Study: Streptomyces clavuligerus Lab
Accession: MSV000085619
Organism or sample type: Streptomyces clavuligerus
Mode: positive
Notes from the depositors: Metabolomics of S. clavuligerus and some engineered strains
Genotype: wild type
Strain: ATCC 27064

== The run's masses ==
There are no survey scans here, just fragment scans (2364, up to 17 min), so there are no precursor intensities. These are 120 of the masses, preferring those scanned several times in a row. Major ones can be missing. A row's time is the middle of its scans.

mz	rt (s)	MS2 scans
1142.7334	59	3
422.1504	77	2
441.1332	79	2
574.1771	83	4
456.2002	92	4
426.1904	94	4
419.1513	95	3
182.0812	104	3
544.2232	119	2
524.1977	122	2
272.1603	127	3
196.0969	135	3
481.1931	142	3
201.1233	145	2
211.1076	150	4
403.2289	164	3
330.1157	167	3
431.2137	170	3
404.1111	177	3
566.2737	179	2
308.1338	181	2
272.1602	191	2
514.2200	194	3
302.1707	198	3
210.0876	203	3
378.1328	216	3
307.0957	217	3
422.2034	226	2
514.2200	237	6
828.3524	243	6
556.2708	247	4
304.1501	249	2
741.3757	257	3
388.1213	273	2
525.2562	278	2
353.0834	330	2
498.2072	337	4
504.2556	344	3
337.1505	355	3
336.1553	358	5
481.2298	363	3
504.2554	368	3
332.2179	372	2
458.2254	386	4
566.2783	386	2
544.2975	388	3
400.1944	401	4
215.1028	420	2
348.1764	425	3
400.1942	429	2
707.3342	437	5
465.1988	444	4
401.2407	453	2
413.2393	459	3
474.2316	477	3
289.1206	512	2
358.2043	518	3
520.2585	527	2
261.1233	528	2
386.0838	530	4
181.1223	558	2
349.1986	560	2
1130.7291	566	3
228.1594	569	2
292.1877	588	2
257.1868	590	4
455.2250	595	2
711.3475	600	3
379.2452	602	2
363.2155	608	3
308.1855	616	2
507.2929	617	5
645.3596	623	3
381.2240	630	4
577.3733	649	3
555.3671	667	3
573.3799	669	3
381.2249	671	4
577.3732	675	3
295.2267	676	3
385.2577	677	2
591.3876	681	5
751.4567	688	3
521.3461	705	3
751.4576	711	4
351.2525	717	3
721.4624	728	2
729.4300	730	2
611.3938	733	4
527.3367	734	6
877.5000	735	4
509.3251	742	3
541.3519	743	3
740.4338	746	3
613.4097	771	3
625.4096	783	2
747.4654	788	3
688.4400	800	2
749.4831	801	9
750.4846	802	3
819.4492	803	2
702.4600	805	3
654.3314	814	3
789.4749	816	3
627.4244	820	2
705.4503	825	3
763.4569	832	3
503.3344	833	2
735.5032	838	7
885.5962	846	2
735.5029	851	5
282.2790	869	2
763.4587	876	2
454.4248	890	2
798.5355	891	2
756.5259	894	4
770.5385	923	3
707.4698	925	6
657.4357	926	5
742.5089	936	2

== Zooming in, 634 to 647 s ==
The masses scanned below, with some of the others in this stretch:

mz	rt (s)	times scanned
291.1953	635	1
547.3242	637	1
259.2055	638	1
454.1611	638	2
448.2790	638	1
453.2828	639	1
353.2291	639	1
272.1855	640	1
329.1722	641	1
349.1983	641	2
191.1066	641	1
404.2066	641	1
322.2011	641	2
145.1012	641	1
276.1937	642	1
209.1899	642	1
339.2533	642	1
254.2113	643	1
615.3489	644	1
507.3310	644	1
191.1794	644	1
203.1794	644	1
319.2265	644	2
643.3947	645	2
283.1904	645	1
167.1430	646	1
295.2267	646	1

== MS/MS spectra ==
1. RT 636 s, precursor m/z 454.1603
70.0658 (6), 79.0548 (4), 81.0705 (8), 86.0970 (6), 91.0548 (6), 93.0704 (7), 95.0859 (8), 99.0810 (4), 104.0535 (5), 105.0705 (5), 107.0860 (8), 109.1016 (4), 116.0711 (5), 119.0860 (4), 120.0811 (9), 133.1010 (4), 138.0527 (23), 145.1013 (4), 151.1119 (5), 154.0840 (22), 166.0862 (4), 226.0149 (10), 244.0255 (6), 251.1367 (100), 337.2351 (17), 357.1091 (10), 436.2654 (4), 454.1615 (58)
Ion formula probably C18H29N3NaO7S+. A better scan would help confirm this.
Fragment ions: 70.0658 = C4H8N+; 79.0548 = C6H7+; 81.0705 = C6H9+; 86.0970 = C5H12N+; 91.0548 = C7H7+; 93.0704 = C7H9+; 95.0859 = C7H11+; 104.0535 = C4H10NS+; 105.0705 = C8H9+; 107.0860 = C8H11+; 109.1016 = C8H13+; 116.0711 = C5H10NO2+; 119.0860 = C9H11+; 120.0811 = C8H10N+; 138.0527 = C5H9NNaO2+; 151.1119 = C10H15O+; 154.0840 = C6H13NNaO2+; 166.0862 = C9H12NO2+; 226.0149 = C7H9NNaO4S+; 244.0255 = C7H11NNaO5S+; 251.1367 = C11H20N2NaO3+; 357.1091 = C13H22N2NaO6S+ (loss of C5H7NO); 454.1615 = C18H29N3NaO7S+ (precursor)

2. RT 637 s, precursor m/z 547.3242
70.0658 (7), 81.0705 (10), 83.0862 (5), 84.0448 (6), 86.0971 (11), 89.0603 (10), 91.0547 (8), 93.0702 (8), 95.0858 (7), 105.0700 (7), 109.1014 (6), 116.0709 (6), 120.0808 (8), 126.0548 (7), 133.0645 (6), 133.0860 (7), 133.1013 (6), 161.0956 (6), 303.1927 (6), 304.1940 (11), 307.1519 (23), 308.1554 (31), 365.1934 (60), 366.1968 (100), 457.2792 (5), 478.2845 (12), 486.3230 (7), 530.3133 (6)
Fragments with one fitting formula: 133.1013 C10H13+, 133.0860 C6H13O3+, 133.0645 C9H9O+, 126.0548 C6H8NO2+, 120.0808 C8H10N+, 116.0709 C5H10NO2+, 109.1014 C8H13+, 105.0700 C8H9+, 95.0858 C7H11+, 93.0702 C7H9+, 91.0547 C7H7+, 84.0448 C4H6NO+. Formula: undetermined. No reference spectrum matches.

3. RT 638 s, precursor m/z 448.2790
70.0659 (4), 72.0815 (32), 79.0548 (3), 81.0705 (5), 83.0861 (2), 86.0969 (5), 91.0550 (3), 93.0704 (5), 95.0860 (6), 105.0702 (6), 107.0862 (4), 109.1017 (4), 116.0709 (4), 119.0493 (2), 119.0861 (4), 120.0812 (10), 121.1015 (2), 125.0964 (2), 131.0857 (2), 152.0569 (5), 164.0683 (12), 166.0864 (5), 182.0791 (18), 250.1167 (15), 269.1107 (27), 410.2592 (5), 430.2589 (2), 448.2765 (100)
Fragments with one fitting formula: 166.0864 C9H12NO2+, 131.0857 C10H11+, 125.0964 C8H13O+, 121.1015 C9H13+, 120.0812 C8H10N+, 119.0861 C9H11+, 116.0709 C5H10NO2+, 109.1017 C8H13+, 105.0702 C8H9+, 95.0860 C7H11+, 93.0704 C7H9+, 86.0969 C5H12N+. Often a marker: 120.0812 (phenylalanine immonium); isomers are possible. Formula: undetermined. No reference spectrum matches.

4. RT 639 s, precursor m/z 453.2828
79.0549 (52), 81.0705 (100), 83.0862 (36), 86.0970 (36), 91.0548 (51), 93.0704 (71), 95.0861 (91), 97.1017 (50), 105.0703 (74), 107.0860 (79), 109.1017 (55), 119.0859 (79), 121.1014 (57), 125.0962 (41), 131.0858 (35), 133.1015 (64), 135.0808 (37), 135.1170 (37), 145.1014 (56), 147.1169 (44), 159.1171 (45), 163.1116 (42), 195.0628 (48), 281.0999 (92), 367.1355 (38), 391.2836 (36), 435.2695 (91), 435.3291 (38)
Fragments with one fitting formula: 163.1116 C11H15O+, 159.1171 C12H15+, 147.1169 C11H15+, 145.1014 C11H13+, 135.1170 C10H15+, 135.0808 C9H11O+, 133.1015 C10H13+, 131.0858 C10H11+, 125.0962 C8H13O+, 121.1014 C9H13+, 119.0859 C9H11+, 109.1017 C8H13+, 107.0860 C8H11+, 105.0703 C8H9+, 97.1017 C7H13+, 95.0861 C7H11+, 93.0704 C7H9+, 91.0548 C7H7+, 86.0970 C5H12N+. Often a marker: 91.0548 (benzyl or tropylium), 86.0970 (leucine or isoleucine immonium); isomers are possible. Formula: undetermined. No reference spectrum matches.

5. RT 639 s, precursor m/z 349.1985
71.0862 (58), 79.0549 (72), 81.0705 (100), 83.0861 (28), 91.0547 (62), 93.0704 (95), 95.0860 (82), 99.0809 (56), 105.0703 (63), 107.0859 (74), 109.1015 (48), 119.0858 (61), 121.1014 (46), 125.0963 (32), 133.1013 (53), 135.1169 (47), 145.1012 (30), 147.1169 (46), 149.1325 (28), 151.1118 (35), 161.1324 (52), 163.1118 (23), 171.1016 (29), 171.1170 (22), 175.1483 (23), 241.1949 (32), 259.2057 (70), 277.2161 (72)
Ion formula probably C18H30NaO5+. The call may need more than this one scan.
Fragment ions: 71.0862 = C5H11+; 79.0549 = C6H7+; 81.0705 = C6H9+; 83.0861 = C6H11+; 91.0547 = C7H7+; 93.0704 = C7H9+; 95.0860 = C7H11+; 99.0809 = C6H11O+; 105.0703 = C8H9+; 107.0859 = C8H11+; 109.1015 = C8H13+; 119.0858 = C9H11+; 121.1014 = C9H13+; 125.0963 = C8H13O+; 133.1013 = C10H13+; 135.1169 = C10H15+; 145.1012 = C11H13+; 147.1169 = C11H15+; 149.1325 = C11H17+; 151.1118 = C10H15O+ (loss of C8H15NaO4); 161.1324 = C12H17+ (loss of C6H13NaO5); 163.1118 = C11H15O+ (loss of C7H15NaO4); 171.1016 = C9H15O3+ (loss of C9H15NaO2); 171.1170 = C13H15+; 175.1483 = C13H19+ (loss of C5H11NaO5)

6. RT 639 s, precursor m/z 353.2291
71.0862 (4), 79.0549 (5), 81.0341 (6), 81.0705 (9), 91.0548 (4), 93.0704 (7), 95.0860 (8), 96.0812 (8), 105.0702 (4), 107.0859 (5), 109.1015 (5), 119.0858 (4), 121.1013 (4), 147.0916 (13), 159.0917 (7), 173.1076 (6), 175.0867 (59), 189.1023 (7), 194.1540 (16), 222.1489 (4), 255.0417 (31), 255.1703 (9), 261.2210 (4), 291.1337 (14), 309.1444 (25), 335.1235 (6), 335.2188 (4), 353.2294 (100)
Fragments with one fitting formula: 147.0916 C9H11N2+, 121.1013 C9H13+, 119.0858 C9H11+, 109.1015 C8H13+, 107.0859 C8H11+, 105.0702 C8H9+, 96.0812 C6H10N+, 95.0860 C7H11+, 93.0704 C7H9+, 91.0548 C7H7+. Formula: undetermined. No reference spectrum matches.

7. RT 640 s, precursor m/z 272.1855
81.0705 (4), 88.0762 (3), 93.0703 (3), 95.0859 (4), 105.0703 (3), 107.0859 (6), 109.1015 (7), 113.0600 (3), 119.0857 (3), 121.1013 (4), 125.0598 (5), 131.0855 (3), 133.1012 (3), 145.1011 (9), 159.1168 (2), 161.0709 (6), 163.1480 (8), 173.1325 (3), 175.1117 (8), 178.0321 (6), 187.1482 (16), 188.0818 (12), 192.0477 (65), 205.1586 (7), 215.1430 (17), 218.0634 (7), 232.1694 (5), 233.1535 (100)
Fragments with one fitting formula: 163.1480 C12H19+, 125.0598 C7H9O2+, 109.1015 C8H13+, 107.0859 C8H11+. Formula: undetermined. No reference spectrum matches.

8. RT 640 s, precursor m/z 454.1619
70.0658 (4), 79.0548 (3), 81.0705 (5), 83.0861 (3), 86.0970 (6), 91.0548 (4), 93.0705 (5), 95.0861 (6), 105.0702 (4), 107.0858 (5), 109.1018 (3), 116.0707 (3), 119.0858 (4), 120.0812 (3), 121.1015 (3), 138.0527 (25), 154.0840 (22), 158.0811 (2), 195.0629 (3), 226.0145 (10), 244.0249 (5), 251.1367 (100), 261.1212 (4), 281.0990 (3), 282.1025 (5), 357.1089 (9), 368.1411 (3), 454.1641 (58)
Likely formula C18H29N3O7S ([M+Na]+, ion C18H29N3NaO7S+). A better scan would help confirm this.
Fragment ions: 70.0658 = C4H8N+; 81.0705 = C6H9+; 86.0970 = C5H12N+; 93.0705 = C7H9+; 95.0861 = C7H11+; 107.0858 = C8H11+; 138.0527 = C5H9NNaO2+; 154.0840 = C6H13NNaO2+; 251.1367 = C11H20N2NaO3+; 357.1089 = C13H22N2NaO6S+ (loss of C5H7NO); 454.1641 = C18H29N3NaO7S+ (precursor)

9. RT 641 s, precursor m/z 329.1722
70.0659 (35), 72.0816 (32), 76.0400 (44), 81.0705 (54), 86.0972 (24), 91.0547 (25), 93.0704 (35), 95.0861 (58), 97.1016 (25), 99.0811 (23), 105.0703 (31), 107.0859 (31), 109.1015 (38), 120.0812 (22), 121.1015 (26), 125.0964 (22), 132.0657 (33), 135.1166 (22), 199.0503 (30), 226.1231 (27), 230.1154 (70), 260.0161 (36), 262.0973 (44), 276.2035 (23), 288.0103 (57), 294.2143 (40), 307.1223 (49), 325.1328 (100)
Fragments with one fitting formula: 135.1166 C10H15+, 132.0657 C5H10NO3+, 125.0964 C8H13O+, 121.1015 C9H13+, 120.0812 C8H10N+, 109.1015 C8H13+, 107.0859 C8H11+, 105.0703 C8H9+, 97.1016 C7H13+, 95.0861 C7H11+, 93.0704 C7H9+, 91.0547 C7H7+. Often a marker: 120.0812 (phenylalanine immonium), 91.0547 (benzyl or tropylium); isomers are possible. Formula: undetermined. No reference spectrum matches.

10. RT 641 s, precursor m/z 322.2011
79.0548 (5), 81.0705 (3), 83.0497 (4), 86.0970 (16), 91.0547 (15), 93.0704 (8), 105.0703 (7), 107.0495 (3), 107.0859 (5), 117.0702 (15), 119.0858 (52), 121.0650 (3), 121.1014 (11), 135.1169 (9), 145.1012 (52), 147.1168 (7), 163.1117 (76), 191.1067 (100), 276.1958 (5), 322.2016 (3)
The ion is C18H28NO4+. Class: Carboxylic acids and derivatives.
Fragment ions: 79.0548 = C6H7+; 86.0970 = C5H12N+; 91.0547 = C7H7+; 93.0704 = C7H9+; 105.0703 = C8H9+; 107.0859 = C8H11+; 117.0702 = C9H9+; 119.0858 = C9H11+; 121.1014 = C9H13+; 135.1169 = C10H15+ (loss of C8H13NO4); 145.1012 = C11H13+ (loss of C7H15NO4); 147.1168 = C11H15+ (loss of C7H13NO4); 163.1117 = C11H15O+ (loss of C7H13NO3); 191.1067 = C12H15O2+ (loss of C6H13NO2); 276.1958 = C17H26NO2+ (loss of CH2O2); 322.2016 = C18H28NO4+ (precursor)

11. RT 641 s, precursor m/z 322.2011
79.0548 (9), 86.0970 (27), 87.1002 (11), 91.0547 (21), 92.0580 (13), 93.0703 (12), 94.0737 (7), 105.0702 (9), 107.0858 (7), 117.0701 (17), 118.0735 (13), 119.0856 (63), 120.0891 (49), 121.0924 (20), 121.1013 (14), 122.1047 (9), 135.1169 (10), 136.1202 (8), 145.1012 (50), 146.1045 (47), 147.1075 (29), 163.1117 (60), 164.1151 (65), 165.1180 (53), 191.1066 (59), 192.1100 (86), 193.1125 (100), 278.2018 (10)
The ion is C18H28NO4+. Some main peaks are unassigned, so the spectrum may be mixed.

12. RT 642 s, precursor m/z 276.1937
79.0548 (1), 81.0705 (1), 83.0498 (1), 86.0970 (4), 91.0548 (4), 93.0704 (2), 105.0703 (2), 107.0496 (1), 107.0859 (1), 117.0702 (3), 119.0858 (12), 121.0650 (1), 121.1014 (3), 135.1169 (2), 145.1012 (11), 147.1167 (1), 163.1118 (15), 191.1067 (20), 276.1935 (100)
The ion is C15H27NNaO2+. Another ion of the same compound would help confirm this.
Fragment ions: 79.0548 = C6H7+ (loss of C9H20NNaO2); 83.0498 = C5H7O+ (loss of C10H20NNaO); 86.0970 = C5H12N+ (loss of C10H15NaO2); 91.0548 = C7H7+; 93.0704 = C7H9+ (loss of C8H18NNaO2); 105.0703 = C8H9+; 107.0859 = C8H11+ (loss of C7H16NNaO2); 117.0702 = C9H9+; 119.0858 = C9H11+; 121.1014 = C9H13+ (loss of C6H14NNaO2); 135.1169 = C10H15+ (loss of C5H12NNaO2); 145.1012 = C11H13+; 147.1167 = C11H15+; 163.1118 = C11H15O+; 276.1935 = C15H27NNaO2+ (precursor)

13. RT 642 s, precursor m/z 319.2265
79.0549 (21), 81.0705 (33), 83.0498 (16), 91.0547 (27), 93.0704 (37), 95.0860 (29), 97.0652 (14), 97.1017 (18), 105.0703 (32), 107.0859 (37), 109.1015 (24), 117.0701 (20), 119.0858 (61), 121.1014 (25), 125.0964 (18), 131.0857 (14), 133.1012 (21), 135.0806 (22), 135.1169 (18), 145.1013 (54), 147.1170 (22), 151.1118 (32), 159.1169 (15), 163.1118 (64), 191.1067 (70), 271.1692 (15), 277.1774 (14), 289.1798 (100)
Fragments with one fitting formula: 163.1118 C11H15O+, 159.1169 C12H15+, 151.1118 C10H15O+, 147.1170 C11H15+, 145.1013 C11H13+, 135.1169 C10H15+, 135.0806 C9H11O+, 133.1012 C10H13+, 131.0857 C10H11+, 125.0964 C8H13O+, 121.1014 C9H13+, 119.0858 C9H11+, 117.0701 C9H9+, 109.1015 C8H13+, 107.0859 C8H11+, 105.0703 C8H9+, 97.1017 C7H13+, 97.0652 C6H9O+, 95.0860 C7H11+, 93.0704 C7H9+, 91.0547 C7H7+. Often a marker: 91.0547 (benzyl or tropylium); isomers are possible. Formula: undetermined. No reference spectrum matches.

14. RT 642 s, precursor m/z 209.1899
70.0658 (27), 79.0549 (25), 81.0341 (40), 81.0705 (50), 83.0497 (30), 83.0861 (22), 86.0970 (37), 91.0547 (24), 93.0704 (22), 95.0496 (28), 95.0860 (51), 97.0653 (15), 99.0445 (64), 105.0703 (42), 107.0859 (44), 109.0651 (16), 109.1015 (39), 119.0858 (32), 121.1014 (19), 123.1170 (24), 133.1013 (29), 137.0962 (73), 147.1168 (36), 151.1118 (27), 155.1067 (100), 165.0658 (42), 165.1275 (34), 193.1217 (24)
Fragments with one fitting formula: 165.1275 C11H17O+, 151.1118 C10H15O+, 137.0962 C9H13O+, 123.1170 C9H15+, 121.1014 C9H13+, 109.1015 C8H13+, 109.0651 C7H9O+, 107.0859 C8H11+, 97.0653 C6H9O+, 95.0860 C7H11+, 95.0496 C6H7O+, 93.0704 C7H9+, 83.0497 C5H7O+. Formula: undetermined. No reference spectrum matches.

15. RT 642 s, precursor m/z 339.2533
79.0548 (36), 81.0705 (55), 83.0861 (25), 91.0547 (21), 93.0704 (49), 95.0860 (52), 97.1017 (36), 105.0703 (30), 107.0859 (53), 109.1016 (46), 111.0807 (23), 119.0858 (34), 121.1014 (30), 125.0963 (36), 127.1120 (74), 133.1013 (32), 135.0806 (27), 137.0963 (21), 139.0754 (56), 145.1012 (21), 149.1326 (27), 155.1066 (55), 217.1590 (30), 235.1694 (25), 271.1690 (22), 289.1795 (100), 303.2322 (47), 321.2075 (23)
Likely formula C20H34O4 ([M+H]+, ion C20H35O4+).
Fragment ions: 79.0548 = C6H7+; 81.0705 = C6H9+; 83.0861 = C6H11+; 91.0547 = C7H7+; 93.0704 = C7H9+; 95.0860 = C7H11+; 97.1017 = C7H13+; 105.0703 = C8H9+; 107.0859 = C8H11+; 109.1016 = C8H13+; 111.0807 = C7H11O+; 119.0858 = C9H11+; 121.1014 = C9H13+; 125.0963 = C8H13O+; 127.1120 = C8H15O+; 133.1013 = C10H13+; 135.0806 = C9H11O+; 137.0963 = C9H13O+; 139.0754 = C8H11O2+; 145.1012 = C11H13+; 149.1326 = C11H17+ (loss of C9H18O4); 155.1066 = C9H15O2+ (loss of C11H20O2); 235.1694 = C15H23O2+ (loss of C5H12O2); 303.2322 = C20H31O2+ (loss of 2 H2O)

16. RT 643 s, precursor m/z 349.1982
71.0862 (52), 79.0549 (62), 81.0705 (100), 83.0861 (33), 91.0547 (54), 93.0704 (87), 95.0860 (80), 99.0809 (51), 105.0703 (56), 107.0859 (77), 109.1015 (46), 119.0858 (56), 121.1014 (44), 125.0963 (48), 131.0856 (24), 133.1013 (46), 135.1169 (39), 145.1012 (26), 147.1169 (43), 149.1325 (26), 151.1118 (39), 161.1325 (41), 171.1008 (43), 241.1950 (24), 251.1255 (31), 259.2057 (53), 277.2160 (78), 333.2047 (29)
Fragments with one fitting formula: 161.1325 C12H17+, 151.1118 C10H15O+, 149.1325 C11H17+, 147.1169 C11H15+, 145.1012 C11H13+, 135.1169 C10H15+, 133.1013 C10H13+, 131.0856 C10H11+, 125.0963 C8H13O+, 121.1014 C9H13+, 119.0858 C9H11+, 109.1015 C8H13+, 107.0859 C8H11+, 105.0703 C8H9+, 99.0809 C6H11O+, 95.0860 C7H11+, 93.0704 C7H9+, 91.0547 C7H7+, 83.0861 C6H11+. Often a marker: 91.0547 (benzyl or tropylium); isomers are possible. Formula: undetermined. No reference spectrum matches.

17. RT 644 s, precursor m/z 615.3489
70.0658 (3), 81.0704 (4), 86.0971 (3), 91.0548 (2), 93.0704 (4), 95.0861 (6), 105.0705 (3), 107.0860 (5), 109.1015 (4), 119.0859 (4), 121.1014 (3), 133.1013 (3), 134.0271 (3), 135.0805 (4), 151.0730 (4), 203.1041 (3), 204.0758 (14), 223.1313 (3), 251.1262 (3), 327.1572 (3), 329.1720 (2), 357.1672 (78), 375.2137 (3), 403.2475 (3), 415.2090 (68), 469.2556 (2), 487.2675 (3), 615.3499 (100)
Likely formula C33H52O9 ([M+Na]+, ion C33H52NaO9+).
Fragment ions: 81.0704 = C6H9+; 93.0704 = C7H9+; 95.0861 = C7H11+; 107.0860 = C8H11+; 109.1015 = C8H13+; 119.0859 = C9H11+; 135.0805 = C9H11O+; 151.0730 = C7H12NaO2+; 204.0758 = C10H13NaO3+•; 357.1672 = C19H26NaO5+; 415.2090 = C22H32NaO6+; 615.3499 = C33H52NaO9+ (precursor)

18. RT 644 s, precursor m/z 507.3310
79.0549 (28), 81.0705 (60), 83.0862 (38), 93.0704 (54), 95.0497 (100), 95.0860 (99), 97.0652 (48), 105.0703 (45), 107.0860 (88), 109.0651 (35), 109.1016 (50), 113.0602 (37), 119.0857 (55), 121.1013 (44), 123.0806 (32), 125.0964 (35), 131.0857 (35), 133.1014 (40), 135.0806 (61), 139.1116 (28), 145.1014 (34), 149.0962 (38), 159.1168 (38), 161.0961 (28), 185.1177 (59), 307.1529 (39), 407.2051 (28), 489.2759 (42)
Candidate ion formulas, none certain: C29H47O7+, score 0.66. Top candidate: [M+H]+ of C29H46O7. Under C29H47O7+: fragments: 185.1177 C10H17O3+, 161.0961 C11H13O+, 159.1168 C12H15+, 149.0962 C10H13O+, 145.1014 C11H13+, 139.1116 C9H15O+, 135.0806 C9H11O+, 133.1014 C10H13+, 131.0857 C10H11+, 125.0964 C8H13O+, 123.0806 C8H11O+, 121.1013 C9H13+, 119.0857 C9H11+, 113.0602 C6H9O2+, 109.1016 C8H13+, 109.0651 C7H9O+, 107.0860 C8H11+, 105.0703 C8H9+, 97.0652 C6H9O+, 95.0860 C7H11+, 95.0497 C6H7O+, 93.0704 C7H9+, 83.0862 C6H11+, 81.0705 C6H9+, 79.0549 C6H7+. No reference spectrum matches.

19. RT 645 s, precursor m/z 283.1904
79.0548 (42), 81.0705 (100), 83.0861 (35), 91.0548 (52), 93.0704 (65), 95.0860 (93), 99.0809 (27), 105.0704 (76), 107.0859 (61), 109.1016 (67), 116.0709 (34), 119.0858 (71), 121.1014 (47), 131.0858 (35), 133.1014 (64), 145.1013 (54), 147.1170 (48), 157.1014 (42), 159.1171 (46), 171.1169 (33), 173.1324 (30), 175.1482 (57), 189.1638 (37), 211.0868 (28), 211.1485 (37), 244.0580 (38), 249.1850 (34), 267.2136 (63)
Fragments with one fitting formula: 147.1170 C11H15+, 133.1014 C10H13+, 121.1014 C9H13+, 119.0858 C9H11+, 109.1016 C8H13+, 107.0859 C8H11+, 105.0704 C8H9+, 99.0809 C6H11O+, 95.0860 C7H11+, 93.0704 C7H9+, 91.0548 C7H7+, 83.0861 C6H11+. Often a marker: 91.0548 (benzyl or tropylium); isomers are possible. Formula: undetermined. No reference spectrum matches.

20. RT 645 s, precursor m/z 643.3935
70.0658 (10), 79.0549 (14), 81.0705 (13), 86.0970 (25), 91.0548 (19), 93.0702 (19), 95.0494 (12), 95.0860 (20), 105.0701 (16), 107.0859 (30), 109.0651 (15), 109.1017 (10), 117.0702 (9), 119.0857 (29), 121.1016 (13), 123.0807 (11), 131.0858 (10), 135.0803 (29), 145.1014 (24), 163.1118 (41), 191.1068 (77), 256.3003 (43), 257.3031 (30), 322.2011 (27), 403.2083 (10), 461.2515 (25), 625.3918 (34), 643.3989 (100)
The ion is C36H55N2O8+. Class: Carboxylic acids and derivatives.
Fragment ions: 70.0658 = C4H8N+; 79.0549 = C6H7+; 81.0705 = C6H9+; 86.0970 = C5H12N+; 91.0548 = C7H7+; 93.0702 = C7H9+; 95.0494 = C6H7O+; 95.0860 = C7H11+; 105.0701 = C8H9+; 107.0859 = C8H11+; 109.0651 = C7H9O+; 109.1017 = C8H13+; 117.0702 = C9H9+; 119.0857 = C9H11+; 121.1016 = C9H13+; 123.0807 = C8H11O+; 131.0858 = C10H11+; 135.0803 = C9H11O+; 145.1014 = C11H13+; 163.1118 = C11H15O+; 191.1068 = C12H15O2+; 256.3003 = C17H38N+; 322.2011 = C18H28NO4+; 403.2083 = C18H31N2O8+; 643.3989 = C36H55N2O8+ (precursor)
Structure candidates for C18H27NO4 [2M+H]+, most likely first: CFA-L-isoleucine, CCC1C=C(C(=O)NC(C(=O)O)C(C)CC)C2CCC(=O)C2C1 (18%); not listed (82%)

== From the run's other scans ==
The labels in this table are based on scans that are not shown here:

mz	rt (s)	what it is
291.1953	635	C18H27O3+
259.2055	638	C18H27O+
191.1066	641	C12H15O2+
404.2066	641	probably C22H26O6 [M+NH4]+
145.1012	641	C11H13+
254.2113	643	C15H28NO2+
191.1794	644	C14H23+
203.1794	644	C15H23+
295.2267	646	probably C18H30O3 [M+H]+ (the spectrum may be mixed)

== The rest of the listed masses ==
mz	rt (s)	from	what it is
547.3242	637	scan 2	unassigned
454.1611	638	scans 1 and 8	probably C18H29N3O7S [M+Na]+
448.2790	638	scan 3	unassigned
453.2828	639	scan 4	unassigned
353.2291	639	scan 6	unassigned
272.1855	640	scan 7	unassigned
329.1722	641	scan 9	unassigned
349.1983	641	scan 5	tentatively C18H30NaO5+
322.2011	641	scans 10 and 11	C18H28NO4+
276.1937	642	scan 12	probably C15H27NNaO2+
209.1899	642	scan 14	unassigned
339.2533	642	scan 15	probably C20H34O4 [M+H]+
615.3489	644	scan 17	probably C33H52O9 [M+Na]+
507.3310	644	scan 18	unassigned
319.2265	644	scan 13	unassigned
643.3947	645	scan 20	C36H55N2O8+
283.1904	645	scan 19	unassigned
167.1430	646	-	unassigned